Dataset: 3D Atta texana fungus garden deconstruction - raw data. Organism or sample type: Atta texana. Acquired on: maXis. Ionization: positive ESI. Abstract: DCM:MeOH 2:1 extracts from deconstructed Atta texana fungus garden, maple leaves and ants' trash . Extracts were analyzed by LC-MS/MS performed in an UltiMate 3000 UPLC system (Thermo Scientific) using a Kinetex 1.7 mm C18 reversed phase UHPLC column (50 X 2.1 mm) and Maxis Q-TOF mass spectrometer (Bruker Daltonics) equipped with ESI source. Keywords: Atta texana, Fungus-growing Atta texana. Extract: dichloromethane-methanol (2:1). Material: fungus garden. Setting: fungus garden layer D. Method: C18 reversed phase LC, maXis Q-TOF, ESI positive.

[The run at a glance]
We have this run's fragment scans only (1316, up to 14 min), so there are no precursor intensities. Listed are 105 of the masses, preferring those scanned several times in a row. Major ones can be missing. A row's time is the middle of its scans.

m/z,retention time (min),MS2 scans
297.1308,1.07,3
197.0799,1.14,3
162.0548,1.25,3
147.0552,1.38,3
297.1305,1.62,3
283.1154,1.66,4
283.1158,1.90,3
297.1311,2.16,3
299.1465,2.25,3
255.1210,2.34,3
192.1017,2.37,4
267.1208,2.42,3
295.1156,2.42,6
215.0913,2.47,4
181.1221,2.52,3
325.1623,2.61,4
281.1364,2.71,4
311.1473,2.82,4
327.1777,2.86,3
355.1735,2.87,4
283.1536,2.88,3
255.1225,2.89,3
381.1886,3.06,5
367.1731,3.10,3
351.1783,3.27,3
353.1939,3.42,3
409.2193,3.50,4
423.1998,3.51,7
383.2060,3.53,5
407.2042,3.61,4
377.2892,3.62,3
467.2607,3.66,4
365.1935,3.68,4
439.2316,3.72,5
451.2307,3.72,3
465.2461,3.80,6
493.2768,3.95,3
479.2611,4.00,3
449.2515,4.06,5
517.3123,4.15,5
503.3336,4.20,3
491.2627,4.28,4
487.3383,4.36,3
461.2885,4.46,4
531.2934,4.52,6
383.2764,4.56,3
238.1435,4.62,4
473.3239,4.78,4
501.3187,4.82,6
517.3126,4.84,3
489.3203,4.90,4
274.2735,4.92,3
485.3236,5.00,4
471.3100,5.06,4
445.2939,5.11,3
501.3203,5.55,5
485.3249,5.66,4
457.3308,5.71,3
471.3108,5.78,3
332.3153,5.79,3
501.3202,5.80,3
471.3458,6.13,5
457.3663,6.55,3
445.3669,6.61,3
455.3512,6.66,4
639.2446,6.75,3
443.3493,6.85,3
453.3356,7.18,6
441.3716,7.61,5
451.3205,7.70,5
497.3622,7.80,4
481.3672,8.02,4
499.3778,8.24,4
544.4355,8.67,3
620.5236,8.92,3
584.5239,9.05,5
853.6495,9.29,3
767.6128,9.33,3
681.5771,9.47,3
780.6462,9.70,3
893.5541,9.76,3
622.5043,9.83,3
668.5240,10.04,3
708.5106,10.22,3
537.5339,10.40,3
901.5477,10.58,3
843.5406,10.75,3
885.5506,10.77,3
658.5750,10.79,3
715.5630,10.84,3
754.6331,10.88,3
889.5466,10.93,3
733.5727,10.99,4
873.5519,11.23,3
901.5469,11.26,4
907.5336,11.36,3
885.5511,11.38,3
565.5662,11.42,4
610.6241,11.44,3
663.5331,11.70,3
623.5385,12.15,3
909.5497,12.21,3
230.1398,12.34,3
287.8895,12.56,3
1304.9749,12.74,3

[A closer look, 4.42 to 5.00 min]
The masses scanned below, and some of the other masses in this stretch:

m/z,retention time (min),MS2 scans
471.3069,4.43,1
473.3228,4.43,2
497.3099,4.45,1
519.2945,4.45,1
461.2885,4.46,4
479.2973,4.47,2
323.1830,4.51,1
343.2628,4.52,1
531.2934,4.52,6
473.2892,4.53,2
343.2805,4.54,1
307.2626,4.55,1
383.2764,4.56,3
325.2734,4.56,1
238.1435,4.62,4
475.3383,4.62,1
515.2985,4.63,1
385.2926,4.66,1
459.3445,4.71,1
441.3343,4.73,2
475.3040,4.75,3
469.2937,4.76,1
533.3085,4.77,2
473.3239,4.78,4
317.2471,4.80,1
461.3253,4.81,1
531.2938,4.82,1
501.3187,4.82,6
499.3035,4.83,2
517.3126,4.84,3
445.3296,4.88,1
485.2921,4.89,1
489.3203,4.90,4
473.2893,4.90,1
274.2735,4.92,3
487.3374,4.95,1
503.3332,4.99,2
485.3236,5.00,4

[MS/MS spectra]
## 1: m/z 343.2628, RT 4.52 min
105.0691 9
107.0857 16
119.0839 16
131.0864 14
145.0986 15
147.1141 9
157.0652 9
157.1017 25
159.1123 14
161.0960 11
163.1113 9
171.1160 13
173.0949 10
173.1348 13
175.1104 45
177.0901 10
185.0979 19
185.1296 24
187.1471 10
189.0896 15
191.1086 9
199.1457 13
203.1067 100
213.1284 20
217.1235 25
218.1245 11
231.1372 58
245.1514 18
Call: Ion formula probably C23H35O2+.

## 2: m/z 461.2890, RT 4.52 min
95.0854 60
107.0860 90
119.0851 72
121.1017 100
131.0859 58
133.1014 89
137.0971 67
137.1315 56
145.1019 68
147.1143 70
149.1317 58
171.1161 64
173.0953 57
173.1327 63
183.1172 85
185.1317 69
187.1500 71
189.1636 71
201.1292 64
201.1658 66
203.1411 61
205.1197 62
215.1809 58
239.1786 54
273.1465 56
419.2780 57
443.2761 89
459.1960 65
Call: Ion formula C27H41O6+; adduct and structure open. (p = 0.95).
Peak formulas, by exact mass: 419.2780 = C25H39O5+ (loss of C2H2O) | 239.1786 = C18H23+ | 189.1636 = C14H21+ | 185.1317 = C14H17+ | 183.1172 = C14H15+ | 173.1327 = C13H17+ | 173.0953 = C12H13O+ | 171.1161 = C13H15+ | 149.1317 = C11H17+ | 137.1315 = C10H17+ | 131.0859 = C10H11+ | 119.0851 = C9H11+ | 107.0860 = C8H11+ | 95.0854 = C7H11+

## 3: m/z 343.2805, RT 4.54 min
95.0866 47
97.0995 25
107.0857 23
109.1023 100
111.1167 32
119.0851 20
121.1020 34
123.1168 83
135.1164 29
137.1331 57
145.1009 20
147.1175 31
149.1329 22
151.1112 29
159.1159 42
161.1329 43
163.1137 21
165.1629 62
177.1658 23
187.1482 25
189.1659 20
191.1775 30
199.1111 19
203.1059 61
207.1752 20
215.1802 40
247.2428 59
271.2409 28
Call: Low-mass fragments fit 137.1331 C10H17+, 123.1168 C9H15+, 119.0851 C9H11+, 111.1167 C8H15+, 107.0857 C8H11+.

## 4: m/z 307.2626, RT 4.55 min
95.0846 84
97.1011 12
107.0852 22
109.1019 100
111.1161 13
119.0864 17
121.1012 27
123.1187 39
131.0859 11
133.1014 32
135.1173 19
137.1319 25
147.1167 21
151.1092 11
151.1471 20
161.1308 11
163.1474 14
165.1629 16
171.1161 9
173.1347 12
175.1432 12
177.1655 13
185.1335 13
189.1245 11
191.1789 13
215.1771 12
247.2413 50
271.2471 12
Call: Ion C20H35O2+, likely [M+H]+ of C20H34O2; structure open. (p = 0.84).
Chance of each structure for C20H34O2 [M+H]+: 0.11 [(9Z,12Z,15Z)-octadeca-9,12,15-trienyl] acetate, CCC=CCC=CCC=CCCCCCCCCOC(C)=O | 0.89 none of these
Peak formulas, by exact mass: 247.2413 = C18H31+ (loss of C2H4O2) | 191.1789 = C14H23+ (loss of C6H12O2) | 165.1629 = C12H21+ (loss of C8H14O2) | 163.1474 = C12H19+ (loss of C8H16O2) | 151.1471 = C11H19+ (loss of C9H16O2) | 147.1167 = C11H15+ (loss of C9H20O2) | 137.1319 = C10H17+ (loss of C10H18O2) | 131.0859 = C10H11+ | 119.0864 = C9H11+ (loss of C11H24O2) | 111.1161 = C8H15+ (loss of C12H20O2) | 109.1019 = C8H13+ (loss of C12H22O2) | 107.0852 = C8H11+ | 97.1011 = C7H13+ | 95.0846 = C7H11+

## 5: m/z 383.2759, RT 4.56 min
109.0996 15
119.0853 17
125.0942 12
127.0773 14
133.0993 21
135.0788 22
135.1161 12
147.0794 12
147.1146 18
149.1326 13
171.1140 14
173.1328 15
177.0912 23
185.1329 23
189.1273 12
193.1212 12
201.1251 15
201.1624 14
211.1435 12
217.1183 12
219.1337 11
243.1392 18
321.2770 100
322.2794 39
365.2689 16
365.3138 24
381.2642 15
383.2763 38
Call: Ion formula probably C20H40NaO5+. Another ion of the same compound would help confirm this. (p = 0.77).
Peak formulas, by exact mass: 383.2763 = C20H40NaO5+ (precursor) | 321.2770 = C19H38NaO2+ (loss of CH2O3) | 193.1212 = C12H17O2+ | 189.1273 = C13H17O+ | 185.1329 = C14H17+ | 173.1328 = C13H17+ | 149.1326 = C11H17+ | 147.0794 = C10H11O+ | 135.0788 = C7H12NaO+ | 125.0942 = C6H14NaO+ | 119.0853 = C9H11+

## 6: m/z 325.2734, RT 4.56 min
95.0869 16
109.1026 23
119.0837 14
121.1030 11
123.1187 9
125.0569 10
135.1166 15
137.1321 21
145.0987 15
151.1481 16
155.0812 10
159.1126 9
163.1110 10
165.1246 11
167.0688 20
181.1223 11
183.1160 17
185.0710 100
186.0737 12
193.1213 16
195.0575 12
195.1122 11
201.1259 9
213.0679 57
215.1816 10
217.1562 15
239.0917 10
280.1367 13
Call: Ion formula probably C20H37O3+. A better scan would help confirm this. Some main peaks are unassigned, so the spectrum may be mixed.

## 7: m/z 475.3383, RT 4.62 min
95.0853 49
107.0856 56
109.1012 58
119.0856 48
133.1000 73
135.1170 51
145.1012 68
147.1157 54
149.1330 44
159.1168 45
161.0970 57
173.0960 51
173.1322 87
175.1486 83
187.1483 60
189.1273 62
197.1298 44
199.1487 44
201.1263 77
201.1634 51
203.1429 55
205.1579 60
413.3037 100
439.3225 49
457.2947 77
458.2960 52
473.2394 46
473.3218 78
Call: Ion formula probably C29H47O5+. A better scan would help confirm this. (p = 0.78).
Peak formulas, by exact mass: 439.3225 = C29H43O3+ (loss of 2 H2O) | 413.3037 = C27H41O3+ (loss of C2H6O2) | 205.1579 = C14H21O+ | 203.1429 = C14H19O+ | 201.1634 = C15H21+ | 201.1263 = C14H17O+ | 199.1487 = C15H19+ | 189.1273 = C13H17O+ | 187.1483 = C14H19+ | 175.1486 = C13H19+ | 173.1322 = C13H17+ | 173.0960 = C12H13O+ | 159.1168 = C12H15+ | 149.1330 = C11H17+ | 147.1157 = C11H15+ | 119.0856 = C9H11+ | 109.1012 = C8H13+ | 107.0856 = C8H11+ | 95.0853 = C7H11+

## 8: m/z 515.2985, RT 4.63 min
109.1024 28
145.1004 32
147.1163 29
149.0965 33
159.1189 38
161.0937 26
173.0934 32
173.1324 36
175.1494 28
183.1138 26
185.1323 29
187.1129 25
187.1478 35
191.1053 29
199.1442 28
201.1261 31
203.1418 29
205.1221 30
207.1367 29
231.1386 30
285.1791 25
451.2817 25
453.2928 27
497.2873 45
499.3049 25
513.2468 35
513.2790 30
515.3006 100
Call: Ion formula probably C30H43O7+. (p = 0.84).
Peak formulas, by exact mass: 515.3006 = C30H43O7+ (precursor) | 497.2873 = C30H41O6+ (loss of H2O) | 451.2817 = C29H39O4+ (loss of CH2O2 + H2O) | 231.1386 = C15H19O2+ | 207.1367 = C13H19O2+ | 205.1221 = C13H17O2+ | 203.1418 = C14H19O+ | 187.1478 = C14H19+ | 185.1323 = C14H17+ | 173.1324 = C13H17+ | 149.0965 = C10H13O+ | 147.1163 = C11H15+

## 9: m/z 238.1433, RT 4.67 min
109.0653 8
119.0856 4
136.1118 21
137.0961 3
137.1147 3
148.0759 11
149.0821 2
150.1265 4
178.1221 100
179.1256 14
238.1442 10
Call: Ion C13H20NO3+, likely [M+H]+ of C13H19NO3; structure open. (p = 0.86).
Peak formulas, by exact mass: 238.1442 = C13H20NO3+ (precursor) | 178.1221 = C11H16NO+ (loss of C2H4O2) | 148.0759 = C9H10NO+ (loss of C4H10O2) | 136.1118 = C9H14N+ (loss of C4H6O3) | 119.0856 = C9H11+ (loss of C4H9NO3) | 109.0653 = C7H9O+ (loss of C6H11NO2)

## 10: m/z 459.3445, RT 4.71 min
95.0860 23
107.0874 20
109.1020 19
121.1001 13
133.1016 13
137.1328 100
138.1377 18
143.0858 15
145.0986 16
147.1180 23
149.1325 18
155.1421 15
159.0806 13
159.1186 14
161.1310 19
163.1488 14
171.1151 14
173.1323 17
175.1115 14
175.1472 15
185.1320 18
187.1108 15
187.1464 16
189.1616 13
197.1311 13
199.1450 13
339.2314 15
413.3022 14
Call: Ion formula probably C29H47O4+. (p = 0.70).
Peak formulas, by exact mass: 187.1108 = C13H15O+ | 185.1320 = C14H17+ | 175.1472 = C13H19+ | 175.1115 = C12H15O+ | 173.1323 = C13H17+ | 163.1488 = C12H19+ | 159.0806 = C11H11O+ | 155.1421 = C10H19O+ | 149.1325 = C11H17+ | 143.0858 = C11H11+ | 137.1328 = C10H17+ | 109.1020 = C8H13+ | 95.0860 = C7H11+

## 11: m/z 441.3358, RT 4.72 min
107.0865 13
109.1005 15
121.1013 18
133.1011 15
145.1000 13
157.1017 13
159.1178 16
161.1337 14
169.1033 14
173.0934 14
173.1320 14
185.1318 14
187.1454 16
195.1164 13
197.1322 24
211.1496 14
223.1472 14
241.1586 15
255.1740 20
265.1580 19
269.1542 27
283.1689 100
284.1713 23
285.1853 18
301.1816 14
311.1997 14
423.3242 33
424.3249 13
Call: Ion formula C29H45O3+; adduct and structure open. (p = 0.99).
Peak formulas, by exact mass: 423.3242 = C29H43O2+ (loss of H2O) | 311.1997 = C21H27O2+ (loss of C8H18O) | 285.1853 = C19H25O2+ (loss of C10H20O) | 283.1689 = C19H23O2+ (loss of C10H22O) | 269.1542 = C18H21O2+ (loss of C11H24O) | 255.1740 = C18H23O+ (loss of C11H22O2) | 241.1586 = C17H21O+ | 223.1472 = C17H19+ | 197.1322 = C15H17+ | 195.1164 = C15H15+ | 185.1318 = C14H17+ | 173.1320 = C13H17+ | 157.1017 = C12H13+ | 109.1005 = C8H13+

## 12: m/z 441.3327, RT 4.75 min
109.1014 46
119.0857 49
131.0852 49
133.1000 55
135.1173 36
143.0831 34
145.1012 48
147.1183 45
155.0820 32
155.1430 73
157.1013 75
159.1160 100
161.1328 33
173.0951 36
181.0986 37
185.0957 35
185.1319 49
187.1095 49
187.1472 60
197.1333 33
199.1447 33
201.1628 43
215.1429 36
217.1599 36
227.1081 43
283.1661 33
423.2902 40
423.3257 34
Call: Ion formula probably C27H46NaO3+. (p = 0.69).
Chance of each structure for C27H46O3 [M+Na]+: 0.11 7alpha,25-dihydroxycholesterol, CC(CCCC(C)(C)O)C1CCC2C3C(O)C=C4CC(O)CCC4(C)C3CCC12C | 0.04 7alpha,12alpha-dihydroxy-5beta-cholestan-3-one, CC(C)CCCC(C)C1CCC2C3C(O)CC4CC(=O)CCC4(C)C3CC(O)C12C | 0.85 none of these
Peak formulas, by exact mass: 283.1661 = C17H24NaO2+ (loss of C10H22O) | 215.1429 = C15H19O+ | 201.1628 = C15H21+ | 197.1333 = C15H17+ | 187.1472 = C14H19+ | 187.1095 = C11H16NaO+ | 185.1319 = C14H17+ | 185.0957 = C13H13O+ | 173.0951 = C12H13O+ | 161.1328 = C12H17+ | 159.1160 = C12H15+ | 157.1013 = C12H13+ | 155.1430 = C10H19O+ | 131.0852 = C10H11+ | 119.0857 = C9H11+ | 109.1014 = C8H13+

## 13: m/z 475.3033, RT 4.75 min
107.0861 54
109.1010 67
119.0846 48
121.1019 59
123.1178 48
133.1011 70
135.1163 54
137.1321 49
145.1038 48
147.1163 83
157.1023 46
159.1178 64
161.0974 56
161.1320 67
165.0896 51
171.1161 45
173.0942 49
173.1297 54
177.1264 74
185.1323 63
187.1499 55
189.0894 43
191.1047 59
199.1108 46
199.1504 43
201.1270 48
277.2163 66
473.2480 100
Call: Ion formula probably C28H43O6+. A better scan would help confirm this. (p = 0.85).
Chance of each structure for C28H42O6 [M+H]+: 0.23 Ambruticin, CCC1OC(C(C)=CC(C)C=CC2C(C)C2C=CC2OC(CC(=O)O)CC(O)C2O)CC=C1C | 0.77 none of these
Peak formulas, by exact mass: 277.2163 = C18H29O2+ (loss of C10H14O4) | 201.1270 = C14H17O+ | 199.1108 = C14H15O+ | 185.1323 = C14H17+ | 177.1264 = C12H17O+ | 171.1161 = C13H15+ | 161.1320 = C12H17+ | 147.1163 = C11H15+ | 137.1321 = C10H17+ | 119.0846 = C9H11+ | 109.1010 = C8H13+ | 107.0861 = C8H11+

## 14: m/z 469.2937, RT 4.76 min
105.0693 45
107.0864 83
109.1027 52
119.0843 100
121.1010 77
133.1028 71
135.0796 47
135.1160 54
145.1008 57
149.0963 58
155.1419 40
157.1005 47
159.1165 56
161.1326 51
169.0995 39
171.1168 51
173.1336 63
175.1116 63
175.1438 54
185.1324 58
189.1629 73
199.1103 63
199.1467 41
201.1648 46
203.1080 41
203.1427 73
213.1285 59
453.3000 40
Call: Ion formula probably C29H41O5+. (p = 0.58).
Peak formulas, by exact mass: 203.1427 = C14H19O+ | 189.1629 = C14H21+ | 185.1324 = C14H17+ | 175.1116 = C12H15O+ | 171.1168 = C13H15+ | 161.1326 = C12H17+ | 159.1165 = C12H15+ | 157.1005 = C12H13+ | 155.1419 = C10H19O+ | 149.0963 = C10H13O+ | 135.0796 = C9H11O+ | 107.0864 = C8H11+ | 105.0693 = C8H9+

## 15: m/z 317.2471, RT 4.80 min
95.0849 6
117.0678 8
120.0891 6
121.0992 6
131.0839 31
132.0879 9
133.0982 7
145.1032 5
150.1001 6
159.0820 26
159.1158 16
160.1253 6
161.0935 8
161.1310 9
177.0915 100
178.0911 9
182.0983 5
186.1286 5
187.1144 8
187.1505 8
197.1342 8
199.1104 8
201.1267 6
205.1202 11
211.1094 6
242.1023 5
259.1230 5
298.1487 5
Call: Ion formula C21H33O2+; adduct and structure open. (p = 0.98).
Chance of each structure for C21H32O2 [M+H]+: 0.10 Norboletone, CCC1(O)CCC2C3CCC4=CC(=O)CCC4C3CCC21CC | 0.05 COc1c(C(C)C)cc2c(c1OC)C1CCCC(C)(C)C1CC2 | 0.04 11-Hydroxy-12-methoxyabietatriene, COc1c(C(C)C)cc2c(c1O)C1(C)CCCC(C)(C)C1CC2 | 0.81 none of these
Peak formulas, by exact mass: 201.1267 = C14H17O+ (loss of C7H16O) | 177.0915 = C11H13O2+ (loss of C10H20) | 159.1158 = C12H15+ (loss of C9H18O2) | 95.0849 = C7H11+

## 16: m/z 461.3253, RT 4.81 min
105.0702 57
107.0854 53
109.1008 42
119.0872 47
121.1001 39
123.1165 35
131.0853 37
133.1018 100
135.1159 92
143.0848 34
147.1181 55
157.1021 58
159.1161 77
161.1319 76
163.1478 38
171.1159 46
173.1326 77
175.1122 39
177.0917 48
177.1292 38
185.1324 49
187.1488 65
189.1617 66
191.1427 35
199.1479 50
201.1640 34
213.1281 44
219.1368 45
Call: Ion formula C28H45O5+; adduct and structure open. (p = 0.97).
Peak formulas, by exact mass: 219.1368 = C14H19O2+ | 213.1281 = C15H17O+ | 201.1640 = C15H21+ | 199.1479 = C15H19+ | 191.1427 = C13H19O+ | 187.1488 = C14H19+ | 185.1324 = C14H17+ | 177.0917 = C11H13O2+ | 175.1122 = C12H15O+ | 173.1326 = C13H17+ | 171.1159 = C13H15+ | 163.1478 = C12H19+ | 161.1319 = C12H17+ | 159.1161 = C12H15+ | 143.0848 = C11H11+ | 131.0853 = C10H11+ | 123.1165 = C9H15+ | 109.1008 = C8H13+ | 107.0854 = C8H11+ | 105.0702 = C8H9+

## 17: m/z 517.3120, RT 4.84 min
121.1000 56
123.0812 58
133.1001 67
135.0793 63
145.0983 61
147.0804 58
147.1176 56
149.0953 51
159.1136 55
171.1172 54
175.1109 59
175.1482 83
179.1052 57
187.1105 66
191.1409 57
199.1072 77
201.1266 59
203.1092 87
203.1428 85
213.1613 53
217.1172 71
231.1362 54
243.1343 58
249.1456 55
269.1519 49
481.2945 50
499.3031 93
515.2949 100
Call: Ion formula probably C28H46NaO7+. (p = 0.60).
Peak formulas, by exact mass: 499.3031 = C28H44NaO6+ (loss of H2O) | 269.1519 = C16H22NaO2+ | 249.1456 = C13H22NaO3+ | 243.1343 = C14H20NaO2+ | 231.1362 = C13H20NaO2+ | 203.1428 = C14H19O+ | 201.1266 = C14H17O+ | 191.1409 = C11H20NaO+ | 175.1482 = C13H19+ | 175.1109 = C12H15O+ | 171.1172 = C13H15+ | 149.0953 = C10H13O+ | 147.1176 = C11H15+ | 147.0804 = C10H11O+ | 135.0793 = C9H11O+ | 123.0812 = C8H11O+

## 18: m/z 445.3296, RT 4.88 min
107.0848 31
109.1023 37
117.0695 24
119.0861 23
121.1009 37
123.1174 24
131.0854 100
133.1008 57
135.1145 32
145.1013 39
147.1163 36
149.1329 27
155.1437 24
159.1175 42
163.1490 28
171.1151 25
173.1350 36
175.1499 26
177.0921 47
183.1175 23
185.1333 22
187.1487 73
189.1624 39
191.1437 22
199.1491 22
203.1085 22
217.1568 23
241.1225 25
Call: Tentatively CCC=CCC=CCC=CCC=CCC=CCCCC(=O)OC(CCCCC)CC(=O)O or a related isomer (C28H44O4, [M+H]+). (p = 0.69).
Chance of each structure for C28H44O4 [M+H]+: 0.13 CCC=CCC=CCC=CCC=CCC=CCCCC(=O)OC(CCCCC)CC(=O)O | 0.13 CCC=CCC=CCC=CCC=CCC=CCCCCCC(=O)OC(CCC)CC(=O)O | 0.74 none of these
Peak formulas, by exact mass: 241.1225 = C16H17O2+ | 191.1437 = C13H19O+ | 187.1487 = C14H19+ | 183.1175 = C14H15+ | 159.1175 = C12H15+ | 155.1437 = C10H19O+ | 149.1329 = C11H17+ | 147.1163 = C11H15+ | 131.0854 = C10H11+ | 123.1174 = C9H15+ | 119.0861 = C9H11+ | 117.0695 = C9H9+ | 107.0848 = C8H11+

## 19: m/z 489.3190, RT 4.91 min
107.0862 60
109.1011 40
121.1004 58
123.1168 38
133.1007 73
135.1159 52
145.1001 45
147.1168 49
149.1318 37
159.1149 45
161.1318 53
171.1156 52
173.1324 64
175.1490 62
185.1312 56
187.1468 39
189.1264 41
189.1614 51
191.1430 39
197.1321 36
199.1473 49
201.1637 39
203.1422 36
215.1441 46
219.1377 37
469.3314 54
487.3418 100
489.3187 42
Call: Ion formula C29H45O6+; adduct and structure open. A better scan would help confirm this. (p = 0.95).
Peak formulas, by exact mass: 489.3187 = C29H45O6+ (precursor) | 219.1377 = C14H19O2+ | 203.1422 = C14H19O+ | 201.1637 = C15H21+ | 199.1473 = C15H19+ | 197.1321 = C15H17+ | 191.1430 = C13H19O+ | 189.1264 = C13H17O+ | 175.1490 = C13H19+ | 173.1324 = C13H17+ | 161.1318 = C12H17+ | 149.1318 = C11H17+ | 147.1168 = C11H15+ | 123.1168 = C9H15+ | 109.1011 = C8H13+ | 107.0862 = C8H11+

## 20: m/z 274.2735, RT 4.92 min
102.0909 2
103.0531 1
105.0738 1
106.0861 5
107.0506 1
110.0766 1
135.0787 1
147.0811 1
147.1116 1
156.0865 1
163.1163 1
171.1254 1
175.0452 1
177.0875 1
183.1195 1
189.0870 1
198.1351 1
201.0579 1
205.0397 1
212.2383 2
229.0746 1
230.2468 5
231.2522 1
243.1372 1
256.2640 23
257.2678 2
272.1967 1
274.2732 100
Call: Ion C16H36NO2+, likely [M+H]+ of C16H35NO2; structure open. (p = 0.89).
Chance of each structure: 0.10 Palmitic acid, CCCCCCCCCCCCCCCC(=O)O as [M+NH4]+ | 0.05 Lauryldiethanolamine, CCCCCCCCCCCCN(CCO)CCO as [M+H]+ | 0.85 none of these
Peak formulas, by exact mass: 274.2732 = C16H36NO2+ (precursor) | 256.2640 = C16H34NO+ (loss of H2O) | 230.2468 = C14H32NO+ (loss of C2H4O) | 106.0861 = C4H12NO2+ (loss of C12H24) | 102.0909 = C5H12NO+ (loss of C11H24O)

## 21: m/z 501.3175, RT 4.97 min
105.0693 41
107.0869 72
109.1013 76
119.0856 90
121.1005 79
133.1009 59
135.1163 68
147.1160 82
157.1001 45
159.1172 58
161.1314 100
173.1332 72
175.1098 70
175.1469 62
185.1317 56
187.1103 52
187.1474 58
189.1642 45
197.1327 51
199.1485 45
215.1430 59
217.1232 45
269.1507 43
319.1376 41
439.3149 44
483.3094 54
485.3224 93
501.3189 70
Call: Ion formula probably C28H46NaO6+. (p = 0.55).
Peak formulas, by exact mass: 483.3094 = C28H44NaO5+ (loss of H2O) | 269.1507 = C16H22NaO2+ | 217.1232 = C14H17O2+ | 215.1430 = C15H19O+ | 199.1485 = C15H19+ | 197.1327 = C15H17+ | 189.1642 = C14H21+ | 187.1474 = C14H19+ | 185.1317 = C14H17+ | 175.1098 = C10H16NaO+ | 173.1332 = C13H17+ | 161.1314 = C12H17+ | 159.1172 = C12H15+ | 157.1001 = C12H13+ | 147.1160 = C11H15+ | 119.0856 = C9H11+ | 109.1013 = C8H13+ | 105.0693 = C8H9+

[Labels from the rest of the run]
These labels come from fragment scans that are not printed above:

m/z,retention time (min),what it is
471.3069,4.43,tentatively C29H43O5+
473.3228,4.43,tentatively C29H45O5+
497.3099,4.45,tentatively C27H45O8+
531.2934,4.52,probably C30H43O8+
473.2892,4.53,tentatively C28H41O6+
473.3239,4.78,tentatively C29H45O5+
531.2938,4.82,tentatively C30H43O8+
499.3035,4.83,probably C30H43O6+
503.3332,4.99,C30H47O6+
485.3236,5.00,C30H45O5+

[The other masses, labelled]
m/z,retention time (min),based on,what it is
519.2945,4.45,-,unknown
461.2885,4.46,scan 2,C27H41O6+
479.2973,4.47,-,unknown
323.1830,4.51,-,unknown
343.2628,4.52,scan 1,tentatively C23H35O2+
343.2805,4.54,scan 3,unknown
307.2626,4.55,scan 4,probably C20H34O2 [M+H]+
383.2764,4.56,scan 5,tentatively C20H40NaO5+
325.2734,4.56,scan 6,tentatively C20H37O3+ (the spectrum may be mixed)
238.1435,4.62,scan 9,probably C13H19NO3 [M+H]+
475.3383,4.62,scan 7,tentatively C29H47O5+
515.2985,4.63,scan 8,tentatively C30H43O7+
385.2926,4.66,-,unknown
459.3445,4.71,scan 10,tentatively C29H47O4+
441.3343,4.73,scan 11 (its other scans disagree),C29H45O3+
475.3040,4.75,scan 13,tentatively C28H43O6+
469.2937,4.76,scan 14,tentatively C29H41O5+
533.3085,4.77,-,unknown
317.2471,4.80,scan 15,C21H33O2+
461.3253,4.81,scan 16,C28H45O5+
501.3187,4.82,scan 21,tentatively C28H46NaO6+
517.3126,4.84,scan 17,tentatively C28H46NaO7+
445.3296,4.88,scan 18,"tentatively CCC=CCC=CCC=CCC=CCC=CCCCC(=O)OC(CCCCC)CC(=O)O or an isomer, C28H44O4 [M+H]+"
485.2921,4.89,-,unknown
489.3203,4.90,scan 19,probably C29H45O6+
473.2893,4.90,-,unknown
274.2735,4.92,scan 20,probably C16H35NO2 [M+H]+
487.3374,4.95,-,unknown